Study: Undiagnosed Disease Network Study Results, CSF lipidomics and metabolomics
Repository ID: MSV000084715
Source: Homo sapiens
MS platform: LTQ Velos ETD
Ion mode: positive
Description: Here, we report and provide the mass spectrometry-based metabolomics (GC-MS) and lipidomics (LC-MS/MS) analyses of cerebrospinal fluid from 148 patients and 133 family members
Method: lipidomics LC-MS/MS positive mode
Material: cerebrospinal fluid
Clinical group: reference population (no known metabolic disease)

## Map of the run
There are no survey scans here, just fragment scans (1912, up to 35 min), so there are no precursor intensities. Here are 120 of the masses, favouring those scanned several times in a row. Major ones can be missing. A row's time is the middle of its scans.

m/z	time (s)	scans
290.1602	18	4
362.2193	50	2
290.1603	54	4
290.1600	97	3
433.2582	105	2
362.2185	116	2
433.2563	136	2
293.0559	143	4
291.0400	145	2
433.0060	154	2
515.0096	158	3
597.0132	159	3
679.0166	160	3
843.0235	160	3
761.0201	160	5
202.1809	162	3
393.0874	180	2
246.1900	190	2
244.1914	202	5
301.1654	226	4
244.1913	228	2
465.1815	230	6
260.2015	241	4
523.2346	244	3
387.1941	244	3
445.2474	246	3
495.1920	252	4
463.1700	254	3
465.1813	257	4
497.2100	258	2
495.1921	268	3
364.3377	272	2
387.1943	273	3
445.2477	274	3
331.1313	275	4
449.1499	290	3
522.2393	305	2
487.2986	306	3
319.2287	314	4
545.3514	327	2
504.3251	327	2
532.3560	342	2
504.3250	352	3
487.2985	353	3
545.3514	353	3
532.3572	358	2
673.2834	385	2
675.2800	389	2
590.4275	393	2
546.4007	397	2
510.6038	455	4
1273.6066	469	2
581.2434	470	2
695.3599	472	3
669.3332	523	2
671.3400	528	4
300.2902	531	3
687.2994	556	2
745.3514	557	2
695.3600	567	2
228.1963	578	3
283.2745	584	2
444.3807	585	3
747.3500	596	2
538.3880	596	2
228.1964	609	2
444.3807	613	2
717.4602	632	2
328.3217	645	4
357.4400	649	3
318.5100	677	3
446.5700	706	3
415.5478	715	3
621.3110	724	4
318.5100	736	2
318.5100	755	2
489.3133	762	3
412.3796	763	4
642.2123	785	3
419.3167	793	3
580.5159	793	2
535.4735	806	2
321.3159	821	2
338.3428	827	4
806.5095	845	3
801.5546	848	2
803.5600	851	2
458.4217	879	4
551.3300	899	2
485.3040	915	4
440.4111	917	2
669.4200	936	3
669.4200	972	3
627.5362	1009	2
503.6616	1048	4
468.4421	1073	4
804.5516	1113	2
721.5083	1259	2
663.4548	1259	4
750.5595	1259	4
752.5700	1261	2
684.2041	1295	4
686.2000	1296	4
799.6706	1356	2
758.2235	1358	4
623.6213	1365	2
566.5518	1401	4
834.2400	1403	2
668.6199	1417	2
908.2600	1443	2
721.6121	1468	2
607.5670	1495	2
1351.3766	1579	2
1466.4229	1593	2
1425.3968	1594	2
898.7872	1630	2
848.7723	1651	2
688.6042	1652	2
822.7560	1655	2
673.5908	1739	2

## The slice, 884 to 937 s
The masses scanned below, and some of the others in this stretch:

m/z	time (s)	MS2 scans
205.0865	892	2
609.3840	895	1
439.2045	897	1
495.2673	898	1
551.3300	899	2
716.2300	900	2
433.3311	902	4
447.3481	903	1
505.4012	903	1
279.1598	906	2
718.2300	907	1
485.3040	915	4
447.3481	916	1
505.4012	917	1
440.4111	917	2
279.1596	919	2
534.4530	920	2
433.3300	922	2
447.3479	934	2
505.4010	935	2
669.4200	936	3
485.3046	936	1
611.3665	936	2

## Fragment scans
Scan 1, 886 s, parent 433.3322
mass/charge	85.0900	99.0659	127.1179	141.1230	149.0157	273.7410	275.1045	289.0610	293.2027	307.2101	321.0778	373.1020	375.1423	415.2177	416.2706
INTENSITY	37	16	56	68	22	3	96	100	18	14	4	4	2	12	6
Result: Ion formula probably C27H45O4+. This scan alone may not settle the call. Some main peaks are unassigned, so the spectrum may be mixed.

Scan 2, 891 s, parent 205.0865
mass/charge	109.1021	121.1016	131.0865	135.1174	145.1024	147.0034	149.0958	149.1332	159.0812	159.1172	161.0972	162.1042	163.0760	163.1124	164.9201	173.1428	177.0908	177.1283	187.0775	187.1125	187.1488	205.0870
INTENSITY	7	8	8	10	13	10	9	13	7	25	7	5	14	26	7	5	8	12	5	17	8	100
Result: Ion formula probably C12H13O3+. This scan alone may not settle the call.

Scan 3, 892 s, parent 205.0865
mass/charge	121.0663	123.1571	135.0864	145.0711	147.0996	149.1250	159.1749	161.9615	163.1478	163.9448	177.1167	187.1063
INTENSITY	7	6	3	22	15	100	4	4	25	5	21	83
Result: Ion formula probably C12H13O3+. This scan alone may not settle the call. Some main peaks are unassigned, so the spectrum may be mixed.

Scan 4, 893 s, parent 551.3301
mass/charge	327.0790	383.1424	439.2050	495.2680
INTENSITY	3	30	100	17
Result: [M+H]+ of C34H47O4P; best candidate, uncertain: bis(2,4-ditert-butylphenyl) phenyl phosphate, CC(C)(C)c1ccc(OP(=O)(Oc2ccccc2)Oc2ccc(C(C)(C)C)cc2C(C)(C)C)c(C(C)(C)C)c1. (p = 0.55). Class: Organic phosphoric acids and derivatives.
Structure candidates for C34H47O4P [M+H]+, most likely first: bis(2,4-ditert-butylphenyl) phenyl phosphate, CC(C)(C)c1ccc(OP(=O)(Oc2ccccc2)Oc2ccc(C(C)(C)C)cc2C(C)(C)C)c(C(C)(C)C)c1 (0.55); other (0.45)
Peaks: 383.1424 C22H24O4P+ loss of C12H24; 439.2050 C26H32O4P+ loss of C8H16; 495.2680 C30H40O4P+ loss of C4H8

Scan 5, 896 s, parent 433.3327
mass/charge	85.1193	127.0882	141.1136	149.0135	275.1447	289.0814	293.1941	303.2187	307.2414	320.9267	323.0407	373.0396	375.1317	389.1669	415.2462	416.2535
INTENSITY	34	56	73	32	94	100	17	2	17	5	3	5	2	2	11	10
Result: Ion formula probably C27H45O4+. This scan alone may not settle the call. Some main peaks are unassigned, so the spectrum may be mixed.

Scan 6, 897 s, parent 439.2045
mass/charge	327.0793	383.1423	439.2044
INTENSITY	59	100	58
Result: Likely formula C26H31O4P ([M+H]+, ion C26H32O4P+). (p = 0.78).
Peaks: 327.0793 C18H16O4P+ loss of C8H16; 383.1423 C22H24O4P+ loss of C4H8; 439.2044 C26H32O4P+ precursor

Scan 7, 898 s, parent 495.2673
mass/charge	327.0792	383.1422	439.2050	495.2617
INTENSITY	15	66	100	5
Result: [M+H]+ of C30H39O4P; best candidate, uncertain: tris(4-tert-butylphenyl) phosphate, CC(C)(C)c1ccc(OP(=O)(Oc2ccc(C(C)(C)C)cc2)Oc2ccc(C(C)(C)C)cc2)cc1. (p = 0.53). Class: Organic phosphoric acids and derivatives.
Structure candidates for C30H39O4P [M+H]+, most likely first: tris(4-tert-butylphenyl) phosphate, CC(C)(C)c1ccc(OP(=O)(Oc2ccc(C(C)(C)C)cc2)Oc2ccc(C(C)(C)C)cc2)cc1 (0.53); Tris(tert-butylphenyl) phosphate, CC(C)(C)c1ccccc1OP(=O)(Oc1ccccc1C(C)(C)C)Oc1ccccc1C(C)(C)C (0.09); tris[4-(2-methylpropyl)phenyl] phosphate, CC(C)Cc1ccc(OP(=O)(Oc2ccc(CC(C)C)cc2)Oc2ccc(CC(C)C)cc2)cc1 (0.06); other (0.32)
Peaks: 327.0792 C18H16O4P+ loss of C12H24; 383.1422 C22H24O4P+ loss of C8H16; 439.2050 C26H32O4P+ loss of C4H8

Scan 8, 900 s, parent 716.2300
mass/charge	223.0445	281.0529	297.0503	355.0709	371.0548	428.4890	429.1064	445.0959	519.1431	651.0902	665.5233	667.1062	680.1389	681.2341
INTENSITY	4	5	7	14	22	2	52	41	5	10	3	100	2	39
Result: Reads as siloxane background ion. This scan alone may not settle the call. (p = 0.93)

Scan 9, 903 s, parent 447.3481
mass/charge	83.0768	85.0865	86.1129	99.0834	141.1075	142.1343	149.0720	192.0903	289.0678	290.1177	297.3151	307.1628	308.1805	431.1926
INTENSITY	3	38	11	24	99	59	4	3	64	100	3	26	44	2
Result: Composition C28H47O4+; not identified further. This scan alone may not settle the call. Some main peaks are unassigned, so the spectrum may be mixed.

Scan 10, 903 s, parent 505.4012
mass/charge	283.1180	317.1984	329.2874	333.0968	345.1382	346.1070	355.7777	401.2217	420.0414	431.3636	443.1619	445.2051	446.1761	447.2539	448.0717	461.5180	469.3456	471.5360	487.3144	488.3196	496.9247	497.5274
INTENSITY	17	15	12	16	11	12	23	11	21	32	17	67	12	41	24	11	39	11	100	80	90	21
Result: Ion formula probably C30H53N2O4+. This scan alone may not settle the call. Some main peaks are unassigned, so the spectrum may be mixed.

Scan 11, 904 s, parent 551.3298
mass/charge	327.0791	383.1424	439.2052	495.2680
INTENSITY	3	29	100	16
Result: [M+H]+ of C34H47O4P; best candidate, uncertain: bis(2,4-ditert-butylphenyl) phenyl phosphate, CC(C)(C)c1ccc(OP(=O)(Oc2ccccc2)Oc2ccc(C(C)(C)C)cc2C(C)(C)C)c(C(C)(C)C)c1. (p = 0.55). Class: Organic phosphoric acids and derivatives.
Structure candidates for C34H47O4P [M+H]+, most likely first: bis(2,4-ditert-butylphenyl) phenyl phosphate, CC(C)(C)c1ccc(OP(=O)(Oc2ccccc2)Oc2ccc(C(C)(C)C)cc2C(C)(C)C)c(C(C)(C)C)c1 (0.55); other (0.45)
Peaks: 383.1424 C22H24O4P+ loss of C12H24; 439.2052 C26H32O4P+ loss of C8H16; 495.2680 C30H40O4P+ loss of C4H8

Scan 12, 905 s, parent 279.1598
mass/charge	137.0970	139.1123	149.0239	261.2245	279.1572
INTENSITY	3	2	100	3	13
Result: Tentatively Dibutyl phthalate, CCCCOC(=O)c1ccccc1C(=O)OCCCC or a related isomer (C16H22O4, [M+H]+). (p = 0.51). Class: Benzene and substituted derivatives.
Peaks: 149.0239 C8H5O3+ loss of C8H18O; 279.1572 C16H23O4+ precursor

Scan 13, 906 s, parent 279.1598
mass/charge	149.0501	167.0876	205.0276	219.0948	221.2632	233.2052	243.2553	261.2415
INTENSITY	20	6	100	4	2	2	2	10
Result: Composition C16H23O4+; not identified further. This scan alone may not settle the call. Some main peaks are unassigned, so the spectrum may be mixed.

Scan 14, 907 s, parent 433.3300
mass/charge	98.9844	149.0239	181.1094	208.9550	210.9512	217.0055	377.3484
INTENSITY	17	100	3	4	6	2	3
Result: Ion formula probably C27H45O4+. (p = 0.58).
Structure candidates for C27H44O4 [M+H]+, most likely first: 2-O-decyl 1-O-nonyl benzene-1,2-dicarboxylate, CCCCCCCCCCOC(=O)c1ccccc1C(=O)OCCCCCCCCC (0.16); other (0.84)
Peaks: 149.0239 C8H5O3+

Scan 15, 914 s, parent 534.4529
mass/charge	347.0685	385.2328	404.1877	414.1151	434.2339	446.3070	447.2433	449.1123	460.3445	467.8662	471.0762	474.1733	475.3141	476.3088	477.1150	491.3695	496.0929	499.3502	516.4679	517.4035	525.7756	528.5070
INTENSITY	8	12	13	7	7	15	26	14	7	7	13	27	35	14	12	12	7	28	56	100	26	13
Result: Ion formula probably C33H60NO4+. This scan alone may not settle the call. Some main peaks are unassigned, so the spectrum may be mixed.

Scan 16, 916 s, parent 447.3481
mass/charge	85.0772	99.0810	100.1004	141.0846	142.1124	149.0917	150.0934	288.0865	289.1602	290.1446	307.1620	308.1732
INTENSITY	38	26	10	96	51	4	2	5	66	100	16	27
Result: Ion formula probably C28H47O4+. This scan alone may not settle the call. Some main peaks are unassigned, so the spectrum may be mixed.

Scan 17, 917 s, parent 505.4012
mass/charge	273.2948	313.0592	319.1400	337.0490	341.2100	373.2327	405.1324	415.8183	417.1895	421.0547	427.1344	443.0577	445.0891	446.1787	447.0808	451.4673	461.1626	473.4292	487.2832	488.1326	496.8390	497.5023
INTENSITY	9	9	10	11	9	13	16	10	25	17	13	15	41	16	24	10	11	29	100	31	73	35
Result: Ion formula probably C30H53N2O4+. This scan alone may not settle the call. Some main peaks are unassigned, so the spectrum may be mixed.

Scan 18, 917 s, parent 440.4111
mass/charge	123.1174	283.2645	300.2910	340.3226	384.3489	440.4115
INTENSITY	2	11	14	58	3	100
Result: Likely formula C27H53NO3 ([M+H]+, ion C27H54NO3+). (p = 0.94).
Structure candidates for C27H53NO3 [M+H]+, most likely first: CCCCCCCCCCCCCCCC(=O)OCCN1C(C)(C)CC(O)CC1(C)C (in silico) (0.20); other (0.80)
Peaks: 283.2645 C18H35O2+ loss of C9H19NO; 300.2910 C18H38NO2+ loss of C9H16O; 340.3226 C21H42NO2+ loss of C6H12O; 384.3489 C23H46NO3+ loss of C4H8; 440.4115 C27H54NO3+ precursor

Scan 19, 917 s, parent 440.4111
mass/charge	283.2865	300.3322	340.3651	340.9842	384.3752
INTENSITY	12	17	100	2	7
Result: Composition C27H54NO3+; not identified further. This scan alone may not settle the call.

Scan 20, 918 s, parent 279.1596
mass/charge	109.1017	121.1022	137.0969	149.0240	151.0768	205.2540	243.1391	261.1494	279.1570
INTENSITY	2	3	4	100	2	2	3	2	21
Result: Tentatively Dibutyl phthalate, CCCCOC(=O)c1ccccc1C(=O)OCCCC or a related isomer (C16H22O4, [M+H]+). (p = 0.51). Class: Benzene and substituted derivatives.
Peaks: 137.0969 C9H13O+ loss of C7H10O3; 149.0240 C8H5O3+ loss of C8H18O; 279.1570 C16H23O4+ precursor

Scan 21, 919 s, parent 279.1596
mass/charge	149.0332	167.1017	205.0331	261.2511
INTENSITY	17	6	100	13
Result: Ion formula probably C16H23O4+. Some main peaks are unassigned, so the spectrum may be mixed.

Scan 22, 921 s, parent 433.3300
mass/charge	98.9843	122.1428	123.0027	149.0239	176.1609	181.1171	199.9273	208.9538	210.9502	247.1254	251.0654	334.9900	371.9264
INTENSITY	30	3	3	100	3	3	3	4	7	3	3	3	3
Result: Ion formula probably C27H45O4+. (p = 0.58).
Structure candidates for C27H44O4 [M+H]+, most likely first: 2-O-decyl 1-O-nonyl benzene-1,2-dicarboxylate, CCCCCCCCCCOC(=O)c1ccccc1C(=O)OCCCCCCCCC (0.16); other (0.84)
Peaks: 149.0239 C8H5O3+

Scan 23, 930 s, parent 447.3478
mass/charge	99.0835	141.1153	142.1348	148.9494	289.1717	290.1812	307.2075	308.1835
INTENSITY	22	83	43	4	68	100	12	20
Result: Ion formula probably C28H47O4+. This scan alone may not settle the call. Some main peaks are unassigned, so the spectrum may be mixed.

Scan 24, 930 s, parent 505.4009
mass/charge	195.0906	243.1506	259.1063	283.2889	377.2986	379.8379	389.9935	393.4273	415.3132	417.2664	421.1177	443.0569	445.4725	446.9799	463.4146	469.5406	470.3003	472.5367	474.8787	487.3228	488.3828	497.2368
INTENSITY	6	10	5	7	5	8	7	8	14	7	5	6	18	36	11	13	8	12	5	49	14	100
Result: Ion formula probably C30H53N2O4+. This scan alone may not settle the call. Some main peaks are unassigned, so the spectrum may be mixed.

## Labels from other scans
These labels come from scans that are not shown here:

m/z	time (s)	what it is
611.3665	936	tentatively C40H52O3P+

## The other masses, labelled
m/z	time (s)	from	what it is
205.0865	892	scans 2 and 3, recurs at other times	tentatively C12H13O3+ (perhaps background, or a peak's tail)
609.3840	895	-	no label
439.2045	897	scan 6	probably C26H31O4P [M+H]+
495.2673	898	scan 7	tentatively tris(4-tert-butylphenyl) phosphate, C30H39O4P [M+H]+, usually a lab contaminant
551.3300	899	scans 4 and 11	tentatively bis(2,4-ditert-butylphenyl) phenyl phosphate, C34H47O4P [M+H]+, usually a lab contaminant
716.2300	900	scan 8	probably a siloxane background ion
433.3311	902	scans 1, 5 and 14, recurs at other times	tentatively C27H45O4+ (the spectrum may be mixed) (perhaps background, or a peak's tail)
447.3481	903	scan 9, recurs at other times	probably C28H47O4+ (the spectrum may be mixed) (perhaps background, or a peak's tail)
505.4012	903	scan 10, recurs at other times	tentatively C30H53N2O4+ (the spectrum may be mixed) (perhaps background, or a peak's tail)
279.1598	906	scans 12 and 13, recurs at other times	tentatively Dibutyl phthalate or an isomer, C16H22O4 [M+H]+, usually a lab contaminant (perhaps background, or a peak's tail)
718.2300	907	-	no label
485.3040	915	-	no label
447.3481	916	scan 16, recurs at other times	tentatively C28H47O4+ (the spectrum may be mixed) (perhaps background, or a peak's tail)
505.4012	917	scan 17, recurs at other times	tentatively C30H53N2O4+ (the spectrum may be mixed) (perhaps background, or a peak's tail)
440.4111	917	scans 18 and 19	probably C27H53NO3 [M+H]+
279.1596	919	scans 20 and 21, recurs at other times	tentatively Dibutyl phthalate or an isomer, C16H22O4 [M+H]+, usually a lab contaminant (perhaps background, or a peak's tail)
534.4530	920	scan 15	tentatively C33H60NO4+ (the spectrum may be mixed)
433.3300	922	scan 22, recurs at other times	tentatively C27H45O4+ (perhaps background, or a peak's tail)
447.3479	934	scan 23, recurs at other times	tentatively C28H47O4+ (the spectrum may be mixed) (perhaps background, or a peak's tail)
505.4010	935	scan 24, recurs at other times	tentatively C30H53N2O4+ (the spectrum may be mixed) (perhaps background, or a peak's tail)
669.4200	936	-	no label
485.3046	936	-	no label